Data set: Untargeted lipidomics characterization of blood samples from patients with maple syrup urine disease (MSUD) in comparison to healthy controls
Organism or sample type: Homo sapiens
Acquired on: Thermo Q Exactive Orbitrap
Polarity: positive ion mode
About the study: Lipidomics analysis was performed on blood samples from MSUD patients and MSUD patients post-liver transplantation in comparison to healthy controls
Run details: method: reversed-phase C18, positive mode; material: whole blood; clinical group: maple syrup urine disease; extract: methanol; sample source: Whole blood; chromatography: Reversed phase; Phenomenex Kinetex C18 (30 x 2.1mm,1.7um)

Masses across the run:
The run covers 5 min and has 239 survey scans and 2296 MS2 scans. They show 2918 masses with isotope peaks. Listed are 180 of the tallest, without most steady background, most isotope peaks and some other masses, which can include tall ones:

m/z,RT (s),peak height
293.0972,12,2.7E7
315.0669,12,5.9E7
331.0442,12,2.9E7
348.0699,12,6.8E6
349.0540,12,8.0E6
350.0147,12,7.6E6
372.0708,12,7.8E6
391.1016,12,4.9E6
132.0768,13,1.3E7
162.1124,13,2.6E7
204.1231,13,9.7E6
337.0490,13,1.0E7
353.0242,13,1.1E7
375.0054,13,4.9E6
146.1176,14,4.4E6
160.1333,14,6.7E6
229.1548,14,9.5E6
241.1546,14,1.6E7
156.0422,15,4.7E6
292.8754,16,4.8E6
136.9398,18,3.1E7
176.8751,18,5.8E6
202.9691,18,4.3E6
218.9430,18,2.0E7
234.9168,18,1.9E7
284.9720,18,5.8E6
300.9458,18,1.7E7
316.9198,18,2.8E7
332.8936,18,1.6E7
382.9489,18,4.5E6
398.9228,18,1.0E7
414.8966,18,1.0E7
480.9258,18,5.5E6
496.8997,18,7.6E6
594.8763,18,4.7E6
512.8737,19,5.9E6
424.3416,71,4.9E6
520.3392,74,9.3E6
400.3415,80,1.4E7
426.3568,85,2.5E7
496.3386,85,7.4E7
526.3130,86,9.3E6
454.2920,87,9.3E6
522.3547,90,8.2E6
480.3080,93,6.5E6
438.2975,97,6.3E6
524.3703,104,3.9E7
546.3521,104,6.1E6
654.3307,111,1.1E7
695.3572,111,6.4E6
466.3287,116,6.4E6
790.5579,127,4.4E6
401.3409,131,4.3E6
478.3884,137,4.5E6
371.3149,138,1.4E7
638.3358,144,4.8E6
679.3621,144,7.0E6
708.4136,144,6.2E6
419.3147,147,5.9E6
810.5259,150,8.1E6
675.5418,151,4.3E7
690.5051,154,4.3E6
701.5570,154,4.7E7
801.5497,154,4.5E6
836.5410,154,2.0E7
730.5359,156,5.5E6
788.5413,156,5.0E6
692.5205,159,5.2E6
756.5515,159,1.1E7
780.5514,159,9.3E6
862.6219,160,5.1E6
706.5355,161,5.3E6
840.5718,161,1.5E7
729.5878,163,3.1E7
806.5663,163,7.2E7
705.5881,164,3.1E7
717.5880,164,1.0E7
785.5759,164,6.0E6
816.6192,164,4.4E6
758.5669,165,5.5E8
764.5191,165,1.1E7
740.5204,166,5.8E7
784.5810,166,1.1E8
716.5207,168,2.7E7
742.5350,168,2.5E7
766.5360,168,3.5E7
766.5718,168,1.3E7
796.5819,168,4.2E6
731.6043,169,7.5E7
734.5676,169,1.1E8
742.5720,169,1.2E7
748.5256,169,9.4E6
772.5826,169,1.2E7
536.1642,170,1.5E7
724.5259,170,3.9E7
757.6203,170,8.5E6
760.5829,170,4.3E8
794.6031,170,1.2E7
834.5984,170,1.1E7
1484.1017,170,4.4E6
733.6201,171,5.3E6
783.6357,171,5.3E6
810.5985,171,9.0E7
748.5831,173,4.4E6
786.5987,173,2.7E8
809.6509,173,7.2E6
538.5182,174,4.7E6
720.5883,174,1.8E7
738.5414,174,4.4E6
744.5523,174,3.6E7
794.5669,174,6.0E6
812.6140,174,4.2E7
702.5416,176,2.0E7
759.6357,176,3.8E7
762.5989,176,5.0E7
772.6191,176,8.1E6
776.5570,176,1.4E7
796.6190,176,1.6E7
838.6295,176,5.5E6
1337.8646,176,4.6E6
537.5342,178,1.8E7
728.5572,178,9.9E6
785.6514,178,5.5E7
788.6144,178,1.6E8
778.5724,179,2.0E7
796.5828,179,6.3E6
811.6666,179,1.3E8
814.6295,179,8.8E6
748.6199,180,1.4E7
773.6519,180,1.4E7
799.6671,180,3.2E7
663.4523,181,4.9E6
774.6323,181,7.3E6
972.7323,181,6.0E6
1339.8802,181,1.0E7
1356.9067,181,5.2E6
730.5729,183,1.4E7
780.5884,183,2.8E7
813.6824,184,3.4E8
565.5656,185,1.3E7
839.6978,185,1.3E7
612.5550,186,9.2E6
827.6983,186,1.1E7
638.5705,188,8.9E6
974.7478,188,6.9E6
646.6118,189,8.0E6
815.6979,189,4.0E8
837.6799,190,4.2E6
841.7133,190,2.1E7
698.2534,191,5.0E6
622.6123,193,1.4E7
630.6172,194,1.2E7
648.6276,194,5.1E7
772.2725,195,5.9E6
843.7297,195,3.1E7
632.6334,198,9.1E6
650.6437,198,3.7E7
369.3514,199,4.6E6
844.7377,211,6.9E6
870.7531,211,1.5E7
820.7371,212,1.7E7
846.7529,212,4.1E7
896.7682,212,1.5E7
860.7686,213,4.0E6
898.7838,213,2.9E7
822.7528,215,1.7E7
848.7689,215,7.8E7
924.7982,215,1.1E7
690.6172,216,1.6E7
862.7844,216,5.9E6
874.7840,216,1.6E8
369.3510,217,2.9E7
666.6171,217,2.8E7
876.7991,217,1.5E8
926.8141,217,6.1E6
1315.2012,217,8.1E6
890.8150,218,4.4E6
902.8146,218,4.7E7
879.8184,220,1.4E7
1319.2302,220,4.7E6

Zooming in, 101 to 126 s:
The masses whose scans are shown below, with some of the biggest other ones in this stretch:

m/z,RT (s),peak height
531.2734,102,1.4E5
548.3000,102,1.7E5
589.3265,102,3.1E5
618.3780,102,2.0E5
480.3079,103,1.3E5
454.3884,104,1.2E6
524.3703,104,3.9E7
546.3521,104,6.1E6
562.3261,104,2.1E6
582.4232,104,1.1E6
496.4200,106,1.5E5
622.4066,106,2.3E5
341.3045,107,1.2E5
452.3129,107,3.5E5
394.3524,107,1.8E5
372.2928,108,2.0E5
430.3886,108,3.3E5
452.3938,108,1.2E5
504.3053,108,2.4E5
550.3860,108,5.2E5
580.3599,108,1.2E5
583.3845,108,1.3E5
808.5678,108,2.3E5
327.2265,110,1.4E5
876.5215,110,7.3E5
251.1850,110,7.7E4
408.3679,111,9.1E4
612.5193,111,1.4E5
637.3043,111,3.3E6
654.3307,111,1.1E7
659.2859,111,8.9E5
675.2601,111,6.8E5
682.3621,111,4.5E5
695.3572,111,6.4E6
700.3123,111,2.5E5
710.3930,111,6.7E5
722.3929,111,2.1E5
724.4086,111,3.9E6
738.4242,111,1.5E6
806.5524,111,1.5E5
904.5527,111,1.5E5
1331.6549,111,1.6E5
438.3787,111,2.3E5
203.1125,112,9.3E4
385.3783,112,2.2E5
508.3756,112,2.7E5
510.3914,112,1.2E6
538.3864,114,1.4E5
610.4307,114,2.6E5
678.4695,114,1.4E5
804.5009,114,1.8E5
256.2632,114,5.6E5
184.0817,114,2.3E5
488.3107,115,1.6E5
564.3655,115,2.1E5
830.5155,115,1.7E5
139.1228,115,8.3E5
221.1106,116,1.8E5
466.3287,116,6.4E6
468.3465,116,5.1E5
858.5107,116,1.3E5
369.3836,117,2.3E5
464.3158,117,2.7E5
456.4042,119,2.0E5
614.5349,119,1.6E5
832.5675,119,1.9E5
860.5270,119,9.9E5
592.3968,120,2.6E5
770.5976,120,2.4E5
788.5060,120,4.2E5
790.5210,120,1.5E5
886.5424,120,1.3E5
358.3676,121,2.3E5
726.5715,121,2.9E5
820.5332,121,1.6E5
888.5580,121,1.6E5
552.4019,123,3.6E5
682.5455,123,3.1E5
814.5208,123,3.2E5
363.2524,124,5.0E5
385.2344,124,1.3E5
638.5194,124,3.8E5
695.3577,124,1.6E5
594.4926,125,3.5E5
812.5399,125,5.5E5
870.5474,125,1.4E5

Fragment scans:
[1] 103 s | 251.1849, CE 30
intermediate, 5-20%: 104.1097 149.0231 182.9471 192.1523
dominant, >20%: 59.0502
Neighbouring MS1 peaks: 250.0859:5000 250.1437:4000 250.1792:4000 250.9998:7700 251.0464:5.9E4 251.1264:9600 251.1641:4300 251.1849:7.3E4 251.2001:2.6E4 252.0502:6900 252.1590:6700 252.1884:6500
[M+H]+ of C12H26O5; best candidate, uncertain: Tetrapropylene glycol, CC(O)COC(C)COC(C)COC(C)CO. This scan alone may not settle the call. The spectrum may be mixed.
Ranked candidates for C12H26O5 [M+H]+: Tetrapropylene glycol, CC(O)COC(C)COC(C)COC(C)CO 0.63 | none of these 0.37
Peaks: 59.0502 C3H7O+ loss of C9H20O4

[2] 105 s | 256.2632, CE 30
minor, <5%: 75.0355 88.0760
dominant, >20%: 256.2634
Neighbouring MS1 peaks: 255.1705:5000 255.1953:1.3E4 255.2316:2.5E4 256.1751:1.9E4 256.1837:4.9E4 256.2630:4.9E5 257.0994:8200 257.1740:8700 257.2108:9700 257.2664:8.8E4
Ion formula probably C16H34NO+. This scan alone may not settle the call.
Ranked candidates for C16H33NO [M+H]+: Palmitamide, CCCCCCCCCCCCCCCC(N)=O 0.22 | none of these 0.78
Peaks: 88.0760 C4H10NO+ loss of C12H24 | 256.2634 precursor

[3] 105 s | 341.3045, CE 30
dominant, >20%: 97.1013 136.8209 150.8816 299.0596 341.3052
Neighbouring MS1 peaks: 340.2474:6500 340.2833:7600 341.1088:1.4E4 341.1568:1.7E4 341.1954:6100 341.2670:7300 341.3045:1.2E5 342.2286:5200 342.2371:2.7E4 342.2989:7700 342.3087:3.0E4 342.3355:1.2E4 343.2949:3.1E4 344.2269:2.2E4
The ion is C21H41O3+. This scan alone may not settle the call.

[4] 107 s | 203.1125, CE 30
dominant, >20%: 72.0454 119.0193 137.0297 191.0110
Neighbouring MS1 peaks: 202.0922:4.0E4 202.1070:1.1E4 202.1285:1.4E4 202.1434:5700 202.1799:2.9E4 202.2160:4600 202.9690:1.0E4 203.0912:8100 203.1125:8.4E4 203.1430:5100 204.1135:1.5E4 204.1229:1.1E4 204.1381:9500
Reads as magnesium adduct ion (MgC8H19O4+). This scan alone may not settle the call.

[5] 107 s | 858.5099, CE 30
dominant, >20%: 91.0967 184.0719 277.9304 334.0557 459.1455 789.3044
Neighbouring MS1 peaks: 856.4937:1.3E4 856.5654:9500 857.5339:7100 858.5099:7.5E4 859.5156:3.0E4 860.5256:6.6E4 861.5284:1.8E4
Ion formula probably C42H78NNaO13P+. Another ion of the same compound would help confirm this.

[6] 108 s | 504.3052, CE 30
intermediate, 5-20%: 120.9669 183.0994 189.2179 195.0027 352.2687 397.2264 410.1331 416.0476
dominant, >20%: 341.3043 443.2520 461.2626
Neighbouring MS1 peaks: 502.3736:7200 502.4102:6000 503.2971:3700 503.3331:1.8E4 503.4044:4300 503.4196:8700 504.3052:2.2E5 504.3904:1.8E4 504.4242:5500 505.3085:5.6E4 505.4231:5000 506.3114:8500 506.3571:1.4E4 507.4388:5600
The ion is C23H48NNaO7P+. This scan alone may not settle the call.

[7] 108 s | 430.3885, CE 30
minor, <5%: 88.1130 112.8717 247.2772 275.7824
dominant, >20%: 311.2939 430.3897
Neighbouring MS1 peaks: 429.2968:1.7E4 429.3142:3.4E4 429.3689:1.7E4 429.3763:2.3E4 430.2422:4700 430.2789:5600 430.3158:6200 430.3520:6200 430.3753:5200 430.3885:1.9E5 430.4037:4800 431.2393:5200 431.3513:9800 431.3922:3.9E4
The ion is C25H52NO4+. This scan alone may not settle the call.

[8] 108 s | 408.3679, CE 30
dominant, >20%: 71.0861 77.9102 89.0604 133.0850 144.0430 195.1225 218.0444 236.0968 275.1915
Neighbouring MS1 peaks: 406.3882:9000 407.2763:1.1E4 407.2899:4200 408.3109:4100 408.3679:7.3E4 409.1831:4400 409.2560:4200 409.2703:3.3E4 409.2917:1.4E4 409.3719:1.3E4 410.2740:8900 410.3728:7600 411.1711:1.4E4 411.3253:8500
Ion formula probably C22H50NO5+.

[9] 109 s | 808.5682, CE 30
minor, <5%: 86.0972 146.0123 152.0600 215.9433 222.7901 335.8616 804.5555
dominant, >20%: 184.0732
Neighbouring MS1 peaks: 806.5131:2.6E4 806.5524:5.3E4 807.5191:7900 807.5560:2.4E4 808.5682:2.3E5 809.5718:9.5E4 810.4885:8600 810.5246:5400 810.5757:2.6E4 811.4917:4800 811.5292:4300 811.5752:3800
Tentatively CCCCCCCCCCCCCCCC(=O)OCC(COP(=O)([O-])OCC[N+](C)(C)C)OC(=O)CCCCCCCC1OOC(CCCCCCCC)O1 or a related isomer (C42H82NO11P, [M+H]+).
Peaks: 86.0972 C5H12N+ | 184.0732 C5H15NO4P+

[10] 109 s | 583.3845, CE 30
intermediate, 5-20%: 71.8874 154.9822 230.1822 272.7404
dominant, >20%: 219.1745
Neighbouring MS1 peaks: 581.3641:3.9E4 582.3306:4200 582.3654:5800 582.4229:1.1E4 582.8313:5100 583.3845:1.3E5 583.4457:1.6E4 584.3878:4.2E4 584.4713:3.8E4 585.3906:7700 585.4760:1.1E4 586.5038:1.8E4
Tentative formulas, best first: C32H55O9+, score 0.20. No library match.

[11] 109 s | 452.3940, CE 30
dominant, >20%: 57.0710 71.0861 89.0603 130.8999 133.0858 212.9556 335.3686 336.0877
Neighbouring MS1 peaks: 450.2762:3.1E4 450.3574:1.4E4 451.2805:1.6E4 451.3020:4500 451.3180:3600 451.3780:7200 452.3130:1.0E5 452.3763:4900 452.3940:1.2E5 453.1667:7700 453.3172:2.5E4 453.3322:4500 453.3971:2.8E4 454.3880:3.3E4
Ion formula probably C24H54NO6+.
Ranked candidates for C24H50O6 [M+NH4]+: CCCCCCCCCCCCCCOCCOCCOCCOCCOCCO 0.17 | none of these 0.83
Peaks: 57.0710 C4H9+ | 71.0861 C5H11+

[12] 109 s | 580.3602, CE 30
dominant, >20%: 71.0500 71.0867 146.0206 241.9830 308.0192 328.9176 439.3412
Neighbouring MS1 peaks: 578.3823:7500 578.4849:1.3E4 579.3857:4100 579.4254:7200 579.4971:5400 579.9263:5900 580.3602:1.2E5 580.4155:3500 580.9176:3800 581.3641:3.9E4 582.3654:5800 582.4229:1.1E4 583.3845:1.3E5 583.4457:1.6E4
The ion is C28H55NO9P+. This scan alone may not settle the call.

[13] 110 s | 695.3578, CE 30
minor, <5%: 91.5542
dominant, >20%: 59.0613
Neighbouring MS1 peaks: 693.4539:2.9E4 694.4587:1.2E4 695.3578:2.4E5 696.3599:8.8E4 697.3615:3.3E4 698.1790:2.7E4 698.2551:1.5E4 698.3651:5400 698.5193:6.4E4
Ion formula probably C35H57N2O8P2+. Another ion of the same compound would help confirm this.
Peaks: 59.0613 C2H7N2+

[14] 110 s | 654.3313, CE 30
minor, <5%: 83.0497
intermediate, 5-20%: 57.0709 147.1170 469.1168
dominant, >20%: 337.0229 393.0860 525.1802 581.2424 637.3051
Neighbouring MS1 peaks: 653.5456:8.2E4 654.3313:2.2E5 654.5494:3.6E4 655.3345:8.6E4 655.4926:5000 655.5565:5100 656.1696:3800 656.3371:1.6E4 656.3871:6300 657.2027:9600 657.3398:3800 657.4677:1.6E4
[M+NH4]+ of C33H50O8P2; best candidate, uncertain: CC(C)(C)c1ccc(OP2(=O)OCC3(CO2)COP(=O)(Oc2ccc(C(C)(C)C)cc2C(C)(C)C)OC3)c(C(C)(C)C)c1.
Ranked candidates for C33H50O8P2 [M+NH4]+: CC(C)(C)c1ccc(OP2(=O)OCC3(CO2)COP(=O)(Oc2ccc(C(C)(C)C)cc2C(C)(C)C)OC3)c(C(C)(C)C)c1 0.66 | none of these 0.34
Peaks: 57.0709 C4H9+ | 147.1170 C11H15+ | 393.0860 C15H23O8P2+ | 525.1802 C25H35O8P2+ loss of C8H19N | 581.2424 C29H43O8P2+ loss of C4H11N | 637.3051 C33H51O8P2+ loss of NH3

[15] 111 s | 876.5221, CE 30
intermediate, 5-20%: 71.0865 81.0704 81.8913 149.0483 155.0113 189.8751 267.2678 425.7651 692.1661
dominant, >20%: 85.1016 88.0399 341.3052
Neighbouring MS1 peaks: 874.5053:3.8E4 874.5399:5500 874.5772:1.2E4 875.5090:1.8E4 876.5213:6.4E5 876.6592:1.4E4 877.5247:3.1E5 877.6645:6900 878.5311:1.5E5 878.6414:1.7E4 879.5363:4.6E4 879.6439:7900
No confident formula. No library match.

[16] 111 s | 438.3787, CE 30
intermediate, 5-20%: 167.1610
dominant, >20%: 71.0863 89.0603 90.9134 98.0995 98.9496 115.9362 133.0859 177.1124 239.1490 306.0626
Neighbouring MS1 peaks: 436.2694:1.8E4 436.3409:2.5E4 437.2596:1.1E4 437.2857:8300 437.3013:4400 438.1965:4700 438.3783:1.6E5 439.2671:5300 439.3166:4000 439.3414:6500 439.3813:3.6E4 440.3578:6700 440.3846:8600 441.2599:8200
Ion formula probably C23H52NO6+.
Ranked candidates for C23H48O6 [M+NH4]+: 2-[2-[2-[2-(2-tridecoxyethoxy)ethoxy]ethoxy]ethoxy]ethanol, CCCCCCCCCCCCCOCCOCCOCCOCCOCCO 0.17 | none of these 0.83
Peaks: 71.0863 C5H11+ | 239.1490 C10H23O6+ loss of C13H29N

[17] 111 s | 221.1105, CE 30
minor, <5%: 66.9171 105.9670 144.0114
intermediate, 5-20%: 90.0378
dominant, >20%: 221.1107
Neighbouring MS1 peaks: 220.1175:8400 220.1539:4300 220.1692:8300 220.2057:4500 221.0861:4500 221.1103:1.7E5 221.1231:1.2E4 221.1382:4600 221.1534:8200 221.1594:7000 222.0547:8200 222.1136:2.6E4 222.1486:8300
Likely Xylazine, Cc1cccc(C)c1NC1=NCCCS1 (C12H16N2S, [M+H]+).

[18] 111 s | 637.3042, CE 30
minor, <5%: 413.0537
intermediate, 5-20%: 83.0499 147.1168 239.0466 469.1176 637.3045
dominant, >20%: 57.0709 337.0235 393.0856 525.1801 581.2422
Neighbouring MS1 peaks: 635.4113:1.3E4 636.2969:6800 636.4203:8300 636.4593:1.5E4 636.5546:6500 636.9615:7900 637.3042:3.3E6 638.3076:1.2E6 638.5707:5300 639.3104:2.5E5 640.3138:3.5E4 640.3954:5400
Appears at about the same time as scan 14, and together they fit one molecule, C33H50O8P2, as [M+NH4]+ there and [M+H]+ here. That would make the ion C33H51O8P2+.
Peaks: 57.0709 C4H9+ | 83.0499 C5H7O+ | 147.1168 C11H15+ | 469.1176 C21H27O8P2+ loss of C12H24 | 525.1801 C25H35O8P2+ loss of C8H16 | 581.2422 C29H43O8P2+ loss of C4H8 | 637.3045 precursor

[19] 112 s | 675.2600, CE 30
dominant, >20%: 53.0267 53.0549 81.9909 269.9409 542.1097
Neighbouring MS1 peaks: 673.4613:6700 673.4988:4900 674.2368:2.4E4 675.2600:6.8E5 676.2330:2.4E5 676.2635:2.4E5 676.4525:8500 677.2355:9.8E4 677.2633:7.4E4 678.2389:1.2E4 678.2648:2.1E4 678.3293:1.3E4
Comes out with scan 14, and the two masses fit one molecule, C33H50O8P2, as [M+NH4]+ there and [M+K]+ here. So this ion is probably C33H50KO8P2+.

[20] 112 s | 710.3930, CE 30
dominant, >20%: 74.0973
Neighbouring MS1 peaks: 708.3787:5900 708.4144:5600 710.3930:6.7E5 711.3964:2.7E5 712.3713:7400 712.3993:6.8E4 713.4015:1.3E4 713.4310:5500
Tentative formulas, best first: C33H60NO15+, score 0.45. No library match.

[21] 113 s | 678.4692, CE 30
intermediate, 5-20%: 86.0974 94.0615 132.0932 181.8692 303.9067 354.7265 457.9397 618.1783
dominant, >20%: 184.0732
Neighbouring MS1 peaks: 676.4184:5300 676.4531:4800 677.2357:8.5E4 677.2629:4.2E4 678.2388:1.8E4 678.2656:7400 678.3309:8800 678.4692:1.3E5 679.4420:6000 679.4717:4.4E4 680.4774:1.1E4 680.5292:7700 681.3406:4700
C35H69NO9P+; most likely C35H68NO9P as [M+H]+. No structure assigned. This scan alone may not settle the call.
Peaks: 86.0974 C5H12N+ | 184.0732 C5H15NO4P+

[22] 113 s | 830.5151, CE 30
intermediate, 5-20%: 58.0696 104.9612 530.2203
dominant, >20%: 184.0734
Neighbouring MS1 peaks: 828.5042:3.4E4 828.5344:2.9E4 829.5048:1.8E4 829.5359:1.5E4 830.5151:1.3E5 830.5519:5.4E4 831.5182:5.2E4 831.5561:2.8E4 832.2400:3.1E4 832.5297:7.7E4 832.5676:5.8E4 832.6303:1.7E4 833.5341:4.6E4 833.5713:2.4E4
Ion formula probably C41H78NNaO12P+. Another ion of the same compound would help confirm this.

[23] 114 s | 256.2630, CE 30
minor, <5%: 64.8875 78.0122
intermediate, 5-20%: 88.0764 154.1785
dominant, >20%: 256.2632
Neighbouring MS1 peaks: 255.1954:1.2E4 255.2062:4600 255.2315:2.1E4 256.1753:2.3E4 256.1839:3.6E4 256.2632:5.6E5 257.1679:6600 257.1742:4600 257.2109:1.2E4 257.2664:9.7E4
The ion is C16H34NO+.

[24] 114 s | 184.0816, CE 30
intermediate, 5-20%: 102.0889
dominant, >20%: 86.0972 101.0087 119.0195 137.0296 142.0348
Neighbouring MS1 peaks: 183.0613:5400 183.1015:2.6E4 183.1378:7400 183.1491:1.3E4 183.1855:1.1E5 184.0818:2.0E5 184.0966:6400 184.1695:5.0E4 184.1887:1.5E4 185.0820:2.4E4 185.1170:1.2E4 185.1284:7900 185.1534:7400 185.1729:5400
Reads as magnesium adduct ion (MgC7H14NO3+).

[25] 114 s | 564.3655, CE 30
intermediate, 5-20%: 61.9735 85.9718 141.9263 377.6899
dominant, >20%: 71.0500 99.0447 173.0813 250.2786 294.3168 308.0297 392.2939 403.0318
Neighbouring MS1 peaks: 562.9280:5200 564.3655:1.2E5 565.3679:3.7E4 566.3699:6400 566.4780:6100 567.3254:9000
Ion formula probably C28H55NO8P+.
Peaks: 71.0500 C4H7O+ | 99.0447 C5H7O2+ | 173.0813 C8H13O4+ | 294.3168 C20H40N+ | 392.2939 C20H43NO4P+ loss of C8H12O4

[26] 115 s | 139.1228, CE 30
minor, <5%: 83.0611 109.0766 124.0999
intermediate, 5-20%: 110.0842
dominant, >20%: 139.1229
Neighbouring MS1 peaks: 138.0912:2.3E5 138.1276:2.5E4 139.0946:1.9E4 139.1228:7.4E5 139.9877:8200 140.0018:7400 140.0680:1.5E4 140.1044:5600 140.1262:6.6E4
C8H15N2+; most likely C8H14N2 as [M+H]+. No structure assigned.
Peaks: 83.0611 C4H7N2+ loss of C4H8 | 109.0766 C6H9N2+ loss of C2H6 | 139.1229 precursor

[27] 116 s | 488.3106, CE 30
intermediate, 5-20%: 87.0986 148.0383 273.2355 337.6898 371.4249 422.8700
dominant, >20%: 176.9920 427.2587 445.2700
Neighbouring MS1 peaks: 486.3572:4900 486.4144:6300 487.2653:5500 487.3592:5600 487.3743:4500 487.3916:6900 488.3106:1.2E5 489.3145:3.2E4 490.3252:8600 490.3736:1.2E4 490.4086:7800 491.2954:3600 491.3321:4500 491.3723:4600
C23H48NNaO6P+; most likely C23H48NO6P as [M+Na]+. No structure assigned.
Peaks: 427.2587 C21H41NaO5P+ loss of C2H7NO | 445.2700 C21H43NaO6P+ loss of C2H5N

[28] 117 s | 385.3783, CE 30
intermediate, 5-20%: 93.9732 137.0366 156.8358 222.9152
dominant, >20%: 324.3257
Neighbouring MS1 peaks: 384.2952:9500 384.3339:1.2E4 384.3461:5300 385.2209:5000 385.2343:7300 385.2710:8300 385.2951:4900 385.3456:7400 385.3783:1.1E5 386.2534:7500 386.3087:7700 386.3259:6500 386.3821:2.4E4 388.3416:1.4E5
Ion formula probably C23H49N2O2+. This scan alone may not settle the call.

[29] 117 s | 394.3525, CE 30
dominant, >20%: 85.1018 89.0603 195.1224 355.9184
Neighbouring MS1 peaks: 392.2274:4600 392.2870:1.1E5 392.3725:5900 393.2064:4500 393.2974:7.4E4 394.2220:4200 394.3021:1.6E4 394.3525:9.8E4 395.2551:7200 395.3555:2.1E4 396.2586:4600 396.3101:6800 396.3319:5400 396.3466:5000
Ion formula probably C21H48NO5+.
Ranked candidates for C21H44O5 [M+NH4]+: 2-[2-[2-(2-tridecoxyethoxy)ethoxy]ethoxy]ethanol, CCCCCCCCCCCCCOCCOCCOCCOCCO 0.35 | none of these 0.65
Peaks: 85.1018 C6H13+

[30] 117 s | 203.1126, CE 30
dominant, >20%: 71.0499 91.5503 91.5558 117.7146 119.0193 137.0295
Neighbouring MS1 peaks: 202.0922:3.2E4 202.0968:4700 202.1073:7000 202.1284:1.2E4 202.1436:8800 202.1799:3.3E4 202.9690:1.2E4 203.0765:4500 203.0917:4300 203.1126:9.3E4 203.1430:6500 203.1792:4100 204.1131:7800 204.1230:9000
Reads as magnesium adduct ion (MgC8H19O4+). This scan alone may not settle the call.

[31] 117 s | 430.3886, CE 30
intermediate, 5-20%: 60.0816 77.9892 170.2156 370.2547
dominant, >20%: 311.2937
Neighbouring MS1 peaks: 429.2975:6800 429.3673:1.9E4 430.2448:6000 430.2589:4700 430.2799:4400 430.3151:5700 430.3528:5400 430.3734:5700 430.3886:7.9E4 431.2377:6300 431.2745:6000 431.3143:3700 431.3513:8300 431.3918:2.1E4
Ion formula probably C25H52NO4+. This scan alone may not settle the call.

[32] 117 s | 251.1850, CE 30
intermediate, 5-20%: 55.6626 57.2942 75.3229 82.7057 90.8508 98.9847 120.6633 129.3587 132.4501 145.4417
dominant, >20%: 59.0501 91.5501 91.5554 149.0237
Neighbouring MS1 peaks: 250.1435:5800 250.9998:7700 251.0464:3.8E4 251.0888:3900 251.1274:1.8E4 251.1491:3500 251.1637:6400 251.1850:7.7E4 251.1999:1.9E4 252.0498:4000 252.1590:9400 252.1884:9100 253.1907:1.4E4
Ion formula probably C12H27O5+. This scan alone may not settle the call. Some main peaks are unassigned, so the spectrum may be mixed. The spectrum may be mixed.

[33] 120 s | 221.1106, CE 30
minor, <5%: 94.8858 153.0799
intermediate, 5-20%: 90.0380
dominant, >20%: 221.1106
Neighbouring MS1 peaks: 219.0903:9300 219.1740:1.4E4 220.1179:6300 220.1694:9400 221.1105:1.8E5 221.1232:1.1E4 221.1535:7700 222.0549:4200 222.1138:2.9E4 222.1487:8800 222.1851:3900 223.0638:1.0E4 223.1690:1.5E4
Likely Xylazine, Cc1cccc(C)c1NC1=NCCCS1 (C12H16N2S, [M+H]+).

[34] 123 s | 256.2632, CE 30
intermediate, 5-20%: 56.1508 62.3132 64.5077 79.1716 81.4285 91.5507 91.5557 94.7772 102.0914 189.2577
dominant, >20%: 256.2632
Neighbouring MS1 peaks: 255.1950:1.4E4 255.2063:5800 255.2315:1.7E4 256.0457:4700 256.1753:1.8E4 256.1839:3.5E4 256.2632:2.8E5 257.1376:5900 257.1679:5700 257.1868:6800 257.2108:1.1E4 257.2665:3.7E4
The ion is C16H34NO+. This scan alone may not settle the call.

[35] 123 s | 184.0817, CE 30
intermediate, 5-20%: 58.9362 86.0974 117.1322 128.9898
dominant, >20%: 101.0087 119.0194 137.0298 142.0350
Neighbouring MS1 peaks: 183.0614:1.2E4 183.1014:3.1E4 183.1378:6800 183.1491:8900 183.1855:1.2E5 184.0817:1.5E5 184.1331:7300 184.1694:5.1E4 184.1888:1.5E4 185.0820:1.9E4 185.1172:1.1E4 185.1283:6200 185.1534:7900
Reads as magnesium adduct ion (MgC7H14NO3+).

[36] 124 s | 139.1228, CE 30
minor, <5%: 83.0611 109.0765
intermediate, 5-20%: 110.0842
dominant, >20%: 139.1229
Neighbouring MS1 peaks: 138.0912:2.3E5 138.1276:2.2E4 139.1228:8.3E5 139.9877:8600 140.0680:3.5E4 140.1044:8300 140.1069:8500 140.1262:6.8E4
C8H15N2+; most likely C8H14N2 as [M+H]+. No structure assigned.
Peaks: 83.0611 C4H7N2+ loss of C4H8 | 109.0765 C6H9N2+ loss of C2H6 | 139.1229 precursor

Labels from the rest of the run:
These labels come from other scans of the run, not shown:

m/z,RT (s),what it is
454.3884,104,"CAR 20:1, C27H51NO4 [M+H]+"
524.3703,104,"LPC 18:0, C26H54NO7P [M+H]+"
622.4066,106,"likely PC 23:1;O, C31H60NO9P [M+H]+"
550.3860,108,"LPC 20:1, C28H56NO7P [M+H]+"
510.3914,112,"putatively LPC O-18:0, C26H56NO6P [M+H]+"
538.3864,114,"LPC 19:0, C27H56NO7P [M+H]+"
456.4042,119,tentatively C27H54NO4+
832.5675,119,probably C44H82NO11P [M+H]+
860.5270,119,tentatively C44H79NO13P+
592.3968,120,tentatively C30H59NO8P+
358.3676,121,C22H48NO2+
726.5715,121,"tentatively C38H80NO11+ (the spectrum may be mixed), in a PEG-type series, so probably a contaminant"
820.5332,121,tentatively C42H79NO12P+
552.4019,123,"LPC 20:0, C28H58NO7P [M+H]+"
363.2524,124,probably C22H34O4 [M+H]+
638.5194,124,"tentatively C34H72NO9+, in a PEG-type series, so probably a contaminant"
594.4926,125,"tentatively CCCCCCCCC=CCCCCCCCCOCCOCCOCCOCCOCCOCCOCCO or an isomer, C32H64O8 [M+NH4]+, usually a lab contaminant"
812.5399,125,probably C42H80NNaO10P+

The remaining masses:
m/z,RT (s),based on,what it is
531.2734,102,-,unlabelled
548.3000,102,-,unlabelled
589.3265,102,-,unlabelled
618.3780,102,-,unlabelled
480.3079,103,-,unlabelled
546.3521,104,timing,probably [M+Na]+ of the molecule that gives 524.3703 (LPC 18:0)
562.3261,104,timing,probably [M+K]+ of the molecule that gives 524.3703 (LPC 18:0)
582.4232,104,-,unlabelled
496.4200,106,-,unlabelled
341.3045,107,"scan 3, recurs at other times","probably C21H41O3+ (perhaps background, or a peak's tail)"
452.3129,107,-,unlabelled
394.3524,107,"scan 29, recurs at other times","tentatively C21H48NO5+ (perhaps background, or a peak's tail)"
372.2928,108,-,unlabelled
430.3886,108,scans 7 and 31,probably C25H52NO4+
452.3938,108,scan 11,tentatively C24H54NO6+
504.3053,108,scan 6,probably C23H48NNaO7P+
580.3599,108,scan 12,probably C28H55NO9P+
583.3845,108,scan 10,unlabelled
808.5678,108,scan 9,"tentatively CCCCCCCCCCCCCCCC(=O)OCC(COP(=O)([O-])OCC[N+](C)(C)C)OC(=O)CCCCCCCC1OOC(CCCCCCCC)O1 or an isomer, C42H82NO11P [M+H]+"
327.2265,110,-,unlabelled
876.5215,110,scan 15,unlabelled
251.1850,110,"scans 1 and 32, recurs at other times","tentatively Tetrapropylene glycol, C12H26O5 [M+H]+ (the spectrum may be mixed), usually a lab contaminant (perhaps background, or a peak's tail)"
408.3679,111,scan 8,tentatively C22H50NO5+
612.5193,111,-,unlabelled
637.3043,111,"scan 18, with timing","probably [M+H]+ of the molecule that gives 654.3307 (C33H50O8P2), usually a lab contaminant"
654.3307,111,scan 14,"tentatively CC(C)(C)c1ccc(OP2(=O)OCC3(CO2)COP(=O)(Oc2ccc(C(C)(C)C)cc2C(C)(C)C)OC3)c(C(C)(C)C)c1, C33H50O8P2 [M+NH4]+, usually a lab contaminant"
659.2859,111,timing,"probably [M+Na]+ of the molecule that gives 654.3307 (C33H50O8P2), usually a lab contaminant"
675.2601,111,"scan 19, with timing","probably [M+K]+ of the molecule that gives 654.3307 (C33H50O8P2), usually a lab contaminant"
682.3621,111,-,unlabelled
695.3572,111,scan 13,tentatively C35H57N2O8P2+
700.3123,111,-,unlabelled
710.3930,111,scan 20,unlabelled
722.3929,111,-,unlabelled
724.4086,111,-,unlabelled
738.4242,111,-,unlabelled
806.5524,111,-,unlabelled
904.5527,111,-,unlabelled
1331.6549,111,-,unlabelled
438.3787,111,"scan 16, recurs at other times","tentatively C23H52NO6+ (perhaps background, or a peak's tail)"
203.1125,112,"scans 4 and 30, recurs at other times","probably a magnesium adduct ion (perhaps background, or a peak's tail)"
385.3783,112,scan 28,tentatively C23H49N2O2+
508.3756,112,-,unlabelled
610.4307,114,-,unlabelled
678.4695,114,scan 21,probably C35H68NO9P [M+H]+
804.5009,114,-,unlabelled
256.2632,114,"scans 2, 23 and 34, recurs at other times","tentatively C16H34NO+ (perhaps background, or a peak's tail)"
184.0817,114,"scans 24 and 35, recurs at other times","probably a magnesium adduct ion (perhaps background, or a peak's tail)"
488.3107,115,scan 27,probably C23H48NO6P [M+Na]+
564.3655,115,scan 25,tentatively C28H55NO8P+
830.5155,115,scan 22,tentatively C41H78NNaO12P+
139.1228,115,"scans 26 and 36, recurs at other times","probably C8H14N2 [M+H]+ (perhaps background, or a peak's tail)"
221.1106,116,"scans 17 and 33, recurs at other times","likely Xylazine, C12H16N2S [M+H]+ (perhaps background, or a peak's tail)"
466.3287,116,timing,probably [M+H]+ of the molecule that gives 488.3107 (C23H48NO6P)
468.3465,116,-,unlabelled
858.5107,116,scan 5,tentatively C42H78NNaO13P+
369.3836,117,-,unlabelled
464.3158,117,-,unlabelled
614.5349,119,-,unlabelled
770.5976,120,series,"likely a PEG-type polymer or detergent, in a series 44.026 Da apart in neutral mass"
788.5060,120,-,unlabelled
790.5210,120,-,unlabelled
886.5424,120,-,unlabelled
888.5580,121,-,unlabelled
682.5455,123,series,"likely a PEG-type polymer or detergent, in a series 44.026 Da apart in neutral mass"
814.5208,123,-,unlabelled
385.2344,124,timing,probably [M+Na]+ of the molecule that gives 363.2524 (C22H34O4)
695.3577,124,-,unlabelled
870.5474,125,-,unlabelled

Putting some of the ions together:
- At 104 s, 3 masses probably come from one molecule, LPC 18:0 (C26H54NO7P): 524.3703 [M+H]+, 546.3521 [M+Na]+ and 562.3261 [M+K]+.
- At 111 s, 4 masses probably come from one molecule, tentatively CC(C)(C)c1ccc(OP2(=O)OCC3(CO2)COP(=O)(Oc2ccc(C(C)(C)C)cc2C(C)(C)C)OC3)c(C(C)(C)C)c1 (C33H50O8P2), usually a lab contaminant: 654.3307 [M+NH4]+, 637.3043 [M+H]+, 659.2859 [M+Na]+ and 675.2601 [M+K]+.
- At 115 s, 2 masses probably come from one molecule, C23H48NO6P: 488.3107 [M+Na]+ and 466.3287 [M+H]+.
- At 124 s, 2 masses probably come from one molecule, C22H34O4: 363.2524 [M+H]+ and 385.2344 [M+Na]+.